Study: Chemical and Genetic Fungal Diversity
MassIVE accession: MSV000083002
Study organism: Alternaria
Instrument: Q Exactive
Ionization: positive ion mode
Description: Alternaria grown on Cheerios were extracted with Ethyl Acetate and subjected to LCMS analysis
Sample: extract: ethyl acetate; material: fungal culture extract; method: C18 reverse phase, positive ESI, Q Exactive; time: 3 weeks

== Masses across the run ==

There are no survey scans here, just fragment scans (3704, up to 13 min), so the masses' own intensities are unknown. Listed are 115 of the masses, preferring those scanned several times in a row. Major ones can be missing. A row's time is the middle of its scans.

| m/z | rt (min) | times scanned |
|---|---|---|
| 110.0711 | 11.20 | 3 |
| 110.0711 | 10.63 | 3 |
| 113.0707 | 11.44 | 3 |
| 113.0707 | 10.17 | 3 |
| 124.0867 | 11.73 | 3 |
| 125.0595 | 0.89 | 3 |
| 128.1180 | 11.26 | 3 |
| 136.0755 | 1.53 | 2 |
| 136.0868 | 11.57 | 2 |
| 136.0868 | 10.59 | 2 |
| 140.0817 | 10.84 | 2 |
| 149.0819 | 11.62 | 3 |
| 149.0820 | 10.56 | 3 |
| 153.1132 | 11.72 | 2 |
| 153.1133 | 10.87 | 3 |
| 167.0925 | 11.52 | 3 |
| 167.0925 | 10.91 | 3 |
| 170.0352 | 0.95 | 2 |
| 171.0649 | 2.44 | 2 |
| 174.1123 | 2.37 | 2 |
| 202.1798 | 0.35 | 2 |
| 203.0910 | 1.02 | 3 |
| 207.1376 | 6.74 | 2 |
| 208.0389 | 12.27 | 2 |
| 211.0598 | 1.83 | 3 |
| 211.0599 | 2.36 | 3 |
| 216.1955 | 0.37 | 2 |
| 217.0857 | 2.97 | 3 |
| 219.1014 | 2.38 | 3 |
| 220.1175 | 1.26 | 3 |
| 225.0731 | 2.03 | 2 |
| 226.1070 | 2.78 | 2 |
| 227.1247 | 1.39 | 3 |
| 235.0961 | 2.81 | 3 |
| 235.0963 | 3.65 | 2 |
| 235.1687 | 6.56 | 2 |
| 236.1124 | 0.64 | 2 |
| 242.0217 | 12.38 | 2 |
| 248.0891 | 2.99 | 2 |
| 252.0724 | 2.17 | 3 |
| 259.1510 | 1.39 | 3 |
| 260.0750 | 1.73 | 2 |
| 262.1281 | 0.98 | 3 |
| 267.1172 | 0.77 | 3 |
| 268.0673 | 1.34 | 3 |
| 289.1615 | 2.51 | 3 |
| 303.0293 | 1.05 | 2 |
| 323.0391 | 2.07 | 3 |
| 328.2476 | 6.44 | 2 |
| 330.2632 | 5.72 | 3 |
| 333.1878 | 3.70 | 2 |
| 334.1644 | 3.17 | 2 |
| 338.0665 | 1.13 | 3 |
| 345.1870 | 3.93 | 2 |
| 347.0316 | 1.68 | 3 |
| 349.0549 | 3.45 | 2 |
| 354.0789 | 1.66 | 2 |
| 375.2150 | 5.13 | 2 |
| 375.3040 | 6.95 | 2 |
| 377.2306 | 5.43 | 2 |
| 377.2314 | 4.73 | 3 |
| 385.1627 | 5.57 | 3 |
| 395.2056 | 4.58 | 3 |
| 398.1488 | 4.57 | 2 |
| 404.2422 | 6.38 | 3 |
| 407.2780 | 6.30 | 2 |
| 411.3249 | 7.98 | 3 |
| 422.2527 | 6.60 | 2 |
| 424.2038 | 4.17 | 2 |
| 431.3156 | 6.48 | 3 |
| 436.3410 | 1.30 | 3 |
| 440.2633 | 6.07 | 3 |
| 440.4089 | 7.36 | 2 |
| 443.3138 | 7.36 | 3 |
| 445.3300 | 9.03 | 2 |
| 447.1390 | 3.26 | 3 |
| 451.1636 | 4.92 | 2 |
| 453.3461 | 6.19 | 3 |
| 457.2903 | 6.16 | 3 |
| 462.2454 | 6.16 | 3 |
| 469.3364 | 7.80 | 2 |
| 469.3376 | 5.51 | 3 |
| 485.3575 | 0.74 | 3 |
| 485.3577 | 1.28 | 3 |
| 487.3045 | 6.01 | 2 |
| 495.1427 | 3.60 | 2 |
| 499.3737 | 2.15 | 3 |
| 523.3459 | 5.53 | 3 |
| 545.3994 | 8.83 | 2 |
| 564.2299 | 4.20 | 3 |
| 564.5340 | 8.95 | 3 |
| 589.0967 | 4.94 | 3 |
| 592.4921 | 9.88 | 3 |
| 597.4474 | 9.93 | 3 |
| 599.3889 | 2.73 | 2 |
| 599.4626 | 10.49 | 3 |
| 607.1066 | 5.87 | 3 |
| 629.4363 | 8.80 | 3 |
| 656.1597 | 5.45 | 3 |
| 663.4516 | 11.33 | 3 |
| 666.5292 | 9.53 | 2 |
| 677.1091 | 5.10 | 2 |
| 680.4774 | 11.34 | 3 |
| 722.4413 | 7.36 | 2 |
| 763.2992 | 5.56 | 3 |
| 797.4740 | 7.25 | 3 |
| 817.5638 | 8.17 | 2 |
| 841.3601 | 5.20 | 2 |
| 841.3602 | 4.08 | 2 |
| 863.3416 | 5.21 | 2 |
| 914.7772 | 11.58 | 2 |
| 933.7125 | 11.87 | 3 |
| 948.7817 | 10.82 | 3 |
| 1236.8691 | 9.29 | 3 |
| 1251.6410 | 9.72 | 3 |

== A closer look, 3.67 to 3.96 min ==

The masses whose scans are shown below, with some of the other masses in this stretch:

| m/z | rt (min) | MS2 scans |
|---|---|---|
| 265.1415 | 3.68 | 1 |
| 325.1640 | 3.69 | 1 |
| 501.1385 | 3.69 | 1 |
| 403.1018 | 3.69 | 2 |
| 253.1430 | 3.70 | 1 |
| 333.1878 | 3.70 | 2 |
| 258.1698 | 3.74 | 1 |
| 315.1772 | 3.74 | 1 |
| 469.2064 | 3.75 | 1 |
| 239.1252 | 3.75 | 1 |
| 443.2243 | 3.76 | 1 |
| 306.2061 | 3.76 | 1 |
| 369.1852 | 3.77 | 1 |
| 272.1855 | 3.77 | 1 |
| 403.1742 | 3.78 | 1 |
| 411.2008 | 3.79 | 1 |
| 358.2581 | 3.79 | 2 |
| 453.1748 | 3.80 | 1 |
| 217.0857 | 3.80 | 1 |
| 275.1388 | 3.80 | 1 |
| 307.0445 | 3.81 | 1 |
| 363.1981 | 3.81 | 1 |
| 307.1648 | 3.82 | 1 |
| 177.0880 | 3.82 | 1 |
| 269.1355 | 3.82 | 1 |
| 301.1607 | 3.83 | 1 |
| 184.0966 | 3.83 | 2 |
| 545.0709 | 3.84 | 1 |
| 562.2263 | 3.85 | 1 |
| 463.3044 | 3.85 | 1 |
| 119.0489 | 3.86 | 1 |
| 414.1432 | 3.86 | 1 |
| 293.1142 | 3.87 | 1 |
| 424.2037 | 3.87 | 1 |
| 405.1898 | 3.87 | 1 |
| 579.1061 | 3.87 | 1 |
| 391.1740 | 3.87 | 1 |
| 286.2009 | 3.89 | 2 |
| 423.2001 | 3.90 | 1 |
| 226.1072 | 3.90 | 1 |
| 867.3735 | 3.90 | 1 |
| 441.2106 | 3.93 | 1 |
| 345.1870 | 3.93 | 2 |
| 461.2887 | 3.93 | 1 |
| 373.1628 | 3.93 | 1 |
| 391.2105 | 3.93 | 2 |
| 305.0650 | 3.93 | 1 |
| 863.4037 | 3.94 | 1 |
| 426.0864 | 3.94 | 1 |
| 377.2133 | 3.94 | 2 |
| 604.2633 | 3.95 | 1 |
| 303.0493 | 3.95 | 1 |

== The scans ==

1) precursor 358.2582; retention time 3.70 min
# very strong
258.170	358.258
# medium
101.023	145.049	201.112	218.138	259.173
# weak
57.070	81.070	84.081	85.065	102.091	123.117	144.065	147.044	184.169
Likely formula C19H35NO5 ([M+H]+, ion C19H36NO5+). Estimated probability 0.99.
Annotated peaks:
- 84.081 C5H10N+
- 85.065 C5H9O+
- 101.023 C4H5O3+
- 102.091 C5H12NO+
- 123.117 C9H15+
- 145.049 C6H9O4+
- 201.112 C10H17O4+
- 218.138 C10H20NO4+
- 258.170 C13H24NO4+
- 358.258 precursor
Ranked candidates for C19H35NO5 [M+H]+:
- 0.20 CCCCOC(=O)CCC(=O)OCCN1C(C)(C)CC(O)CC1(C)C (in silico)
- 0.03 CC(C)COC(=O)CCC(=O)OCCN1C(C)(C)CC(O)CC1(C)C (in silico)
- 0.77 other

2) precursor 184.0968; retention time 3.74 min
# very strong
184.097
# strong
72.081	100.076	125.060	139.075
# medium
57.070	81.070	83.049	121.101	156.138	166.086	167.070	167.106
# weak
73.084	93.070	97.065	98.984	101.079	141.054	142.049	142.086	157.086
Likely formula C9H13NO3 ([M+H]+, ion C9H14NO3+). Estimated probability 0.86.
Annotated peaks:
- 57.070 C4H9+
- 72.081 C4H10N+
- 81.070 C6H9+
- 83.049 C5H7O+
- 93.070 C7H9+
- 97.065 C6H9O+
- 100.076 C5H10NO+
- 125.060 C7H9O2+
- 139.075 C8H11O2+
- 141.054 C7H9O3+
- 142.049 C6H8NO3+
- 142.086 C7H12NO2+
- 157.086 C8H13O3+
- 166.086 C9H12NO2+
- 167.070 C9H11O3+
- 184.097 precursor
Ranked candidates for C9H13NO3 [M+H]+:
- 0.25 3-Aipta, CC(=O)C1=C(O)C(C(C)C)NC1=O
- 0.09 5-ethyl-3-(1-hydroxyethylidene)piperidine-2,4-dione, CCC1CNC(=O)C(=C(C)O)C1=O
- 0.66 other

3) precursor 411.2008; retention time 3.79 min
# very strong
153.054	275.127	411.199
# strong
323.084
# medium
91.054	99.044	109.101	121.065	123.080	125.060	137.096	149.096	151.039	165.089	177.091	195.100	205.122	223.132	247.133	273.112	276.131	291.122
Likely formula C21H30O8 ([M+H]+, ion C21H31O8+). Estimated probability 0.90.
Annotated peaks:
- 91.054 C7H7+
- 99.044 C5H7O2+
- 109.101 C8H13+
- 121.065 C8H9O+
- 123.080 C8H11O+
- 125.060 C7H9O2+
- 137.096 C9H13O+
- 149.096 C10H13O+
- 151.039 C8H7O3+
- 153.054 C8H9O3+
- 177.091 C11H13O2+
- 205.122 C13H17O2+
- 223.132 C13H19O3+
- 247.133 C15H19O3+
- 275.127 C16H19O4+
- 291.122 C16H19O5+
- 411.199 precursor

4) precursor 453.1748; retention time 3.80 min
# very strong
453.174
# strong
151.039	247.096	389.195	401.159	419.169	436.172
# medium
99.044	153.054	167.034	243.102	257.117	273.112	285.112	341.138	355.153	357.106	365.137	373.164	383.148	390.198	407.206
Ion formula probably C22H29O10+. Estimated probability 0.61.
Annotated peaks:
- 99.044 C5H7O2+
- 151.039 C8H7O3+
- 153.054 C8H9O3+
- 167.034 C8H7O4+
- 243.102 C15H15O3+
- 247.096 C14H15O4+
- 257.117 C16H17O3+
- 273.112 C16H17O4+
- 285.112 C17H17O4+
- 341.138 C20H21O5+
- 355.153 C21H23O5+
- 373.164 C21H25O6+
- 436.172 C22H28O9+•
- 453.174 precursor

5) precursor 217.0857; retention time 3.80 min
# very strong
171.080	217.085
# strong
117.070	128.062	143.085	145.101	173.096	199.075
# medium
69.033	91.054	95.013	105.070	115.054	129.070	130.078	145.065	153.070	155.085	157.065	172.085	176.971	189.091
Composition C13H13O3+; not identified further. Estimated probability 1.00.
Annotated peaks:
- 69.033 C4H5O+
- 91.054 C7H7+
- 95.013 C5H3O2+
- 105.070 C8H9+
- 115.054 C9H7+
- 117.070 C9H9+
- 128.062 C10H8+•
- 129.070 C10H9+
- 130.078 C10H10+•
- 143.085 C11H11+
- 145.065 C10H9O+
- 145.101 C11H13+
- 153.070 C12H9+
- 155.085 C12H11+
- 157.065 C11H9O+
- 171.080 C12H11O+
- 173.096 C12H13O+
- 189.091 C12H13O2+
- 199.075 C13H11O2+
- 217.085 precursor

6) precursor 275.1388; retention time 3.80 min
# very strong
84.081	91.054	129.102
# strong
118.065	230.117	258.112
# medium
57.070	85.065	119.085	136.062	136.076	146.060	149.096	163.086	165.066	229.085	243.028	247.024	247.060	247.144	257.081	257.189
Ion formula probably C15H19N2O3+. Estimated probability 0.58.
Annotated peaks:
- 57.070 C4H9+
- 84.081 C5H10N+
- 85.065 C5H9O+
- 91.054 C7H7+
- 118.065 C8H8N+
- 119.085 C9H11+
- 129.102 C6H13N2O+
- 136.076 C8H10NO+
- 146.060 C9H8NO+
- 149.096 C10H13O+
- 163.086 C9H11N2O+
- 165.066 C8H9N2O2+
- 229.085 C14H13O3+
- 230.117 C14H16NO2+
- 247.144 C14H19N2O2+
- 258.112 C15H16NO3+

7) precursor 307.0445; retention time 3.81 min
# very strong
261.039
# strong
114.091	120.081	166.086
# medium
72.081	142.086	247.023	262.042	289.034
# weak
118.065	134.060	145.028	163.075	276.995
Precursor loses CH2O2 to 261.039, C2H4O2 to 247.023. Fragments with one fitting formula: 72.081 C4H10N+. No formula scored well. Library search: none.

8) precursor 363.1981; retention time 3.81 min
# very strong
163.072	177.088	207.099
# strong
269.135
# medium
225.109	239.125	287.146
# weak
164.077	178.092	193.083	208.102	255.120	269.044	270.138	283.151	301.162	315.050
Likely formula C13H26N6O6 ([M+H]+, ion C13H27N6O6+). Estimated probability 0.94.
Annotated peaks:
- 163.072 C6H7N6+
- 177.088 C7H9N6+
- 269.135 C10H17N6O3+
- 283.151 C11H19N6O3+
- 287.146 C10H19N6O4+
Ranked candidates for C13H26N6O6 [M+H]+:
- 0.46 COCN(CO)c1nc(N(CO)COC)nc(N(COC)COC)n1
- 0.23 COCN(COC)c1nc(N(CO)CO)nc(N(COC)COC)n1
- 0.31 other

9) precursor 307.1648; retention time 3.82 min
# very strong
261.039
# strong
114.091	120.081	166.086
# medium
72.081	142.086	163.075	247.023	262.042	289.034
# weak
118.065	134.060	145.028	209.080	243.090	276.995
Composition C16H23N2O4+; not identified further. Much of the strong signal is not assigned to this ion.

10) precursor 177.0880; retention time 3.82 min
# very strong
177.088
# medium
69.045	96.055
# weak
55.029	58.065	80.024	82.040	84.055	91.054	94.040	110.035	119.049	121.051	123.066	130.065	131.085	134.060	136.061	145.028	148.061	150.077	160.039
Likely formula C7H8N6 ([M+H]+, ion C7H9N6+). Estimated probability 0.73.
Annotated peaks:
- 55.029 C2H3N2+
- 69.045 C3H5N2+
- 80.024 C3H2N3+
- 82.040 C3H4N3+
- 84.055 C3H6N3+
- 94.040 C4H4N3+
- 96.055 C4H6N3+
- 123.066 C5H7N4+
- 136.061 C5H6N5+
- 148.061 C6H6N5+
- 150.077 C6H8N5+
- 177.088 precursor

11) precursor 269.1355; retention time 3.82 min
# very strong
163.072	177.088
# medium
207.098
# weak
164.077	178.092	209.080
Composition C12H22NaO5+; not identified further. Another ion of the same compound would help confirm this. Estimated probability 0.92.
Annotated peaks:
- 163.072 C8H12NaO2+
- 177.088 C9H14NaO2+
- 207.098 C10H16NaO3+

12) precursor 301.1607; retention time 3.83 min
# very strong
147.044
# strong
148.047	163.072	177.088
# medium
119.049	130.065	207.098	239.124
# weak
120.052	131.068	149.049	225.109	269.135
Likely formula C11H20N6O4 ([M+H]+, ion C11H21N6O4+). This scan alone may not settle the call. Estimated probability 0.81.
Annotated peaks:
- 163.072 C6H7N6+
- 207.098 C8H11N6O+
- 239.124 C9H15N6O2+
Ranked candidates:
- 0.13 COCNc1nc(N(CO)COC)nc(N(CO)COC)n1 as [M+H-H2O]+
- 0.05 COCNc1nc(NC(C)=O)nc(N(COC)COC)n1 as [M+H]+
- 0.05 COCN(CO)c1nc(NCO)nc(N(COC)COC)n1 as [M+H-H2O]+
- 0.03 COCNc1nc(N(C)COC)nc(N(C=O)COC)n1 as [M+H]+
- 0.74 other

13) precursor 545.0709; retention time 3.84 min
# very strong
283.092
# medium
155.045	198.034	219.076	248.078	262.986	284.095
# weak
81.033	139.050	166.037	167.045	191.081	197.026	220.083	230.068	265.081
[M+H]+ of C21H24N2O9S3; a weak lead is Outovirin C, COc1ccc(C2SSSC34CC5(O)C(O)C=CC(O)C5ON3C(=O)C2N(C)C4=O)c(O)c1OC or something close to it. Estimated probability 0.50.
Annotated peaks:
- 155.045 C6H7N2O3+
- 219.076 C11H11N2O3+
- 248.078 C12H12N2O4+•
- 262.986 C8H7O8S+
- 283.092 C12H15N2O6+
Ranked candidates for C21H24N2O9S3 [M+H]+:
- 0.32 Outovirin C, COc1ccc(C2SSSC34CC5(O)C(O)C=CC(O)C5ON3C(=O)C2N(C)C4=O)c(O)c1OC
- 0.68 other

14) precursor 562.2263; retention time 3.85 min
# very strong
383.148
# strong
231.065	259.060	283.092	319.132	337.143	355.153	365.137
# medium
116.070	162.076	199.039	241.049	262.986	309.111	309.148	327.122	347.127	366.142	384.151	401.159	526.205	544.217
Ion formula probably C28H36NO11+. Estimated probability 0.83.
Annotated peaks:
- 162.076 C6H12NO4+
- 199.039 C12H7O3+
- 231.065 C13H11O4+
- 241.049 C14H9O4+
- 259.060 C14H11O5+
- 309.111 C19H17O4+
- 309.148 C20H21O3+
- 319.132 C21H19O3+
- 327.122 C19H19O5+
- 337.143 C21H21O4+
- 355.153 C21H23O5+
- 365.137 C22H21O5+
- 383.148 C22H23O6+
- 401.159 C22H25O7+
- 526.205 C28H32NO9+
- 544.217 C28H34NO10+

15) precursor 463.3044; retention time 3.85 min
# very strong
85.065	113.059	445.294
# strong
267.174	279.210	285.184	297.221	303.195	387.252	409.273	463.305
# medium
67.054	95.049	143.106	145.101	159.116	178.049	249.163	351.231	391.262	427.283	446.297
Composition C27H43O6+; not identified further. Estimated probability 1.00. Class: Steroids and steroid derivatives.
Annotated peaks:
- 67.054 C5H7+
- 85.065 C5H9O+
- 95.049 C6H7O+
- 113.059 C6H9O2+
- 143.106 C8H15O2+
- 145.101 C11H13+
- 159.116 C12H15+
- 249.163 C19H21+
- 285.184 C19H25O2+
- 297.221 C21H29O+
- 303.195 C19H27O3+
- 351.231 C24H31O2+
- 387.252 C24H35O4+
- 391.262 C27H35O2+
- 409.273 C27H37O3+
- 427.283 C27H39O4+
- 445.294 C27H41O5+
- 463.305 precursor

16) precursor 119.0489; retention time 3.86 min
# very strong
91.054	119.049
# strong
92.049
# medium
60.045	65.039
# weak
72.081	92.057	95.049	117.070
Composition C8H7O+; not identified further. May be an in-source fragment. Estimated probability 0.99.
Annotated peaks:
- 65.039 C5H5+
- 91.054 C7H7+
- 119.049 precursor

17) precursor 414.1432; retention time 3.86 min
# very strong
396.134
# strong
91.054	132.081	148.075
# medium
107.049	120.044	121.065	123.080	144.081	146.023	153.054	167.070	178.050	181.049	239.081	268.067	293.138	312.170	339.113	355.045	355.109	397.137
Likely formula C24H19N3O4 ([M+H]+, ion C24H20N3O4+). Estimated probability 0.90.
Annotated peaks:
- 91.054 C7H7+
- 107.049 C7H7O+
- 120.044 C7H6NO+
- 121.065 C8H9O+
- 123.080 C8H11O+
- 132.081 C9H10N+
- 144.081 C10H10N+
- 148.075 C9H10NO+
- 153.054 C8H9O3+
- 167.070 C9H11O3+
- 178.050 C9H8NO3+
- 181.049 C9H9O4+
- 239.081 C14H11N2O2+
- 339.113 C22H15N2O2+
- 396.134 C24H18N3O3+

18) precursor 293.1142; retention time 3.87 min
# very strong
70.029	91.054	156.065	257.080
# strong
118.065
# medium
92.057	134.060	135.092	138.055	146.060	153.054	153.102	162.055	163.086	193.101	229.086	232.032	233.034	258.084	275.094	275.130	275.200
Fragments with one fitting formula: 156.065 C7H10NO3+, 153.102 C8H13N2O+, 153.054 C8H9O3+, 138.055 C7H8NO2+, 135.092 C8H11N2+, 118.065 C8H8N+, 91.054 C7H7+, 70.029 C3H4NO+. Commonly read as 91.054 (benzyl or tropylium), though other structures fit. No formula scored well. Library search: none.

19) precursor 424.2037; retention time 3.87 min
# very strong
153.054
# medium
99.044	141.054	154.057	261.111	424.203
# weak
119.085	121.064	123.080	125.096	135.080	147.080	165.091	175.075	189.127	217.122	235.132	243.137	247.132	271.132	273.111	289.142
Likely formula C22H30O8 ([M+H]+, ion C22H31O8+). What was isolated is the M+1 isotope of that ion. Estimated probability 0.71.

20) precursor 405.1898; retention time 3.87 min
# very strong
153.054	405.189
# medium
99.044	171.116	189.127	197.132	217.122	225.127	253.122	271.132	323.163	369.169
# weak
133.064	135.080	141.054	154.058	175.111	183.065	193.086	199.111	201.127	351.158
Likely formula C22H28O7 ([M+H]+, ion C22H29O7+). Estimated probability 0.99.
Annotated peaks:
- 99.044 C5H7O2+
- 153.054 C8H9O3+
- 171.116 C13H15+
- 183.065 C9H11O4+
- 189.127 C13H17O+
- 197.132 C15H17+
- 199.111 C14H15O+
- 217.122 C14H17O2+
- 225.127 C16H17O+
- 253.122 C17H17O2+
- 271.132 C17H19O3+
- 323.163 C21H23O3+
- 351.158 C22H23O4+
- 369.169 C22H25O5+
- 405.189 precursor

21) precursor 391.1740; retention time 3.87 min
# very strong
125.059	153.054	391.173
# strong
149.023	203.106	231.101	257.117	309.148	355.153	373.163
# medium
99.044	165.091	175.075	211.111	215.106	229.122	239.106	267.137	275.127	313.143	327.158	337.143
Composition C21H27O7+; not identified further. Estimated probability 1.00.
Annotated peaks:
- 99.044 C5H7O2+
- 125.059 C7H9O2+
- 149.023 C8H5O3+
- 153.054 C8H9O3+
- 165.091 C10H13O2+
- 175.075 C11H11O2+
- 203.106 C13H15O2+
- 211.111 C15H15O+
- 215.106 C14H15O2+
- 229.122 C15H17O2+
- 231.101 C14H15O3+
- 239.106 C16H15O2+
- 257.117 C16H17O3+
- 267.137 C18H19O2+
- 275.127 C16H19O4+
- 309.148 C20H21O3+
- 313.143 C19H21O4+
- 327.158 C20H23O4+
- 337.143 C21H21O4+
- 355.153 C21H23O5+
- 373.163 C21H25O6+
- 391.173 precursor

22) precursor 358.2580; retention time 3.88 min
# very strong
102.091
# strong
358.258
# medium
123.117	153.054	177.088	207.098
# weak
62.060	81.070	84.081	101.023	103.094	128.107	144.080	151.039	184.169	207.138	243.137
Ion formula probably C19H36NO5+. Estimated probability 0.61.
Annotated peaks:
- 62.060 C2H8NO+
- 81.070 C6H9+
- 101.023 C4H5O3+
- 102.091 C5H12NO+
- 123.117 C9H15+
- 128.107 C7H14NO+
- 153.054 C8H9O3+
- 358.258 precursor
Ranked candidates for C19H35NO5 [M+H]+:
- 0.12 CCCCOC(=O)CCC(=O)OC1CC(C)(C)N(CCO)C(C)(C)C1 (in silico)
- 0.88 other

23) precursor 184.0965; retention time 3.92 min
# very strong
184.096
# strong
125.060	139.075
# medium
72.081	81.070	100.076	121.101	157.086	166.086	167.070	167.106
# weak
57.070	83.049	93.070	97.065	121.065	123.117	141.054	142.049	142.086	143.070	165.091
Composition C9H14NO3+; not identified further. Estimated probability 1.00.
Annotated peaks:
- 57.070 C4H9+
- 72.081 C4H10N+
- 81.070 C6H9+
- 83.049 C5H7O+
- 93.070 C7H9+
- 97.065 C6H9O+
- 100.076 C5H10NO+
- 121.065 C8H9O+
- 125.060 C7H9O2+
- 139.075 C8H11O2+
- 141.054 C7H9O3+
- 142.049 C6H8NO3+
- 142.086 C7H12NO2+
- 143.070 C7H11O3+
- 157.086 C8H13O3+
- 166.086 C9H12NO2+
- 167.070 C9H11O3+
- 184.096 precursor

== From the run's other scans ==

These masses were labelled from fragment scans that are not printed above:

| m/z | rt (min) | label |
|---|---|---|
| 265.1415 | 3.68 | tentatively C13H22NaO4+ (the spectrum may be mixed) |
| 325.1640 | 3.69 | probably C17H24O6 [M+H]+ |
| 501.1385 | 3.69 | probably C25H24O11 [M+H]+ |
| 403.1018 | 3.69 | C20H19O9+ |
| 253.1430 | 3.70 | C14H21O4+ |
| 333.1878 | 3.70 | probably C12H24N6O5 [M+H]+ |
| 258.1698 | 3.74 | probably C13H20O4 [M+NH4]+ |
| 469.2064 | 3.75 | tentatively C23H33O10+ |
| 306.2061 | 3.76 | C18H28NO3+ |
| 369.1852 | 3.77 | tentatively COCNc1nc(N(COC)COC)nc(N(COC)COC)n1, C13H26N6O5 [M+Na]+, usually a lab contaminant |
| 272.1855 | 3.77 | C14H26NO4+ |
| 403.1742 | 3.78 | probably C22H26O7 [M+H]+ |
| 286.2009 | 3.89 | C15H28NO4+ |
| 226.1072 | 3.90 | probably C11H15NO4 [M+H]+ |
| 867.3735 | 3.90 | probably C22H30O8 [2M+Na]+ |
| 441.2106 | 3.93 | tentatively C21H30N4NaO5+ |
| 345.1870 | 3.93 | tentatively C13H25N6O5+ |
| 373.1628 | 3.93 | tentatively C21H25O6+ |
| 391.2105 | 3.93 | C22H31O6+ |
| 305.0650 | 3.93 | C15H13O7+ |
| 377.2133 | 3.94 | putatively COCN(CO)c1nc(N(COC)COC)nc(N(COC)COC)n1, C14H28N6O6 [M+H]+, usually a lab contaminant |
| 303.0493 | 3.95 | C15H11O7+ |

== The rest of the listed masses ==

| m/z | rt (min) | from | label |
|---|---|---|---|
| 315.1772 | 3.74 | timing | probably [M+H-H2O]+ of the molecule that gives 333.1878 (C12H24N6O5) |
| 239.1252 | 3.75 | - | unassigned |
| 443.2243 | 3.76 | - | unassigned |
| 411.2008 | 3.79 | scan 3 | probably C21H30O8 [M+H]+ |
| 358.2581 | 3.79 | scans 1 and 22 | probably C19H35NO5 [M+H]+ |
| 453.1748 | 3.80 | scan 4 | tentatively C22H29O10+ |
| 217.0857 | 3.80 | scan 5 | C13H13O3+ |
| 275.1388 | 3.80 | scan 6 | tentatively C15H19N2O3+ |
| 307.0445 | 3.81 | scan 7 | unassigned |
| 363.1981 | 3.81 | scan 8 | probably C13H26N6O6 [M+H]+ |
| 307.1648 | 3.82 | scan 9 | probably C16H23N2O4+ (the spectrum may be mixed) |
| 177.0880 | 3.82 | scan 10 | probably C7H8N6 [M+H]+ |
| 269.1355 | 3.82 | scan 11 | probably C12H22NaO5+ |
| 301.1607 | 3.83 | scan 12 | probably C11H20N6O4 [M+H]+ |
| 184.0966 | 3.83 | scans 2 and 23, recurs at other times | probably C9H13NO3 [M+H]+ (perhaps background, or a peak's tail) |
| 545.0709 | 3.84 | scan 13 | tentatively Outovirin C or an isomer, C21H24N2O9S3 [M+H]+ |
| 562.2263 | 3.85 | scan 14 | tentatively C28H36NO11+ |
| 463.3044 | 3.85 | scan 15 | C27H43O6+ |
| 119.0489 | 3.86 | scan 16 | C8H7O+ |
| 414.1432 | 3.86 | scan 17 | probably C24H19N3O4 [M+H]+ |
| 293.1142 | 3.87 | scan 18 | unassigned |
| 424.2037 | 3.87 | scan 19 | perhaps an isotope peak of C22H31O8+ |
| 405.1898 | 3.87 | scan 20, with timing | probably [M+H-H2O]+ of the molecule that gives 867.3735 (C22H30O8) |
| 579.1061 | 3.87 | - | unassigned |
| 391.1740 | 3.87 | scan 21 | C21H27O7+ |
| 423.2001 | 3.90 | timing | probably [M+H]+ of the molecule that gives 867.3735 (C22H30O8) |
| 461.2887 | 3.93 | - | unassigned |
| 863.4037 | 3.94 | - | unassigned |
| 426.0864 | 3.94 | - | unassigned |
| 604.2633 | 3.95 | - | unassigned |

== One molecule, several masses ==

- At 3.70 min, 2 masses probably come from one molecule, C12H24N6O5: 333.1878 [M+H]+ and 315.1772 [M+H-H2O]+.
- At 3.90 min, 3 masses probably come from one molecule, C22H30O8: 867.3735 [2M+Na]+, 423.2001 [M+H]+ and 405.1898 [M+H-H2O]+.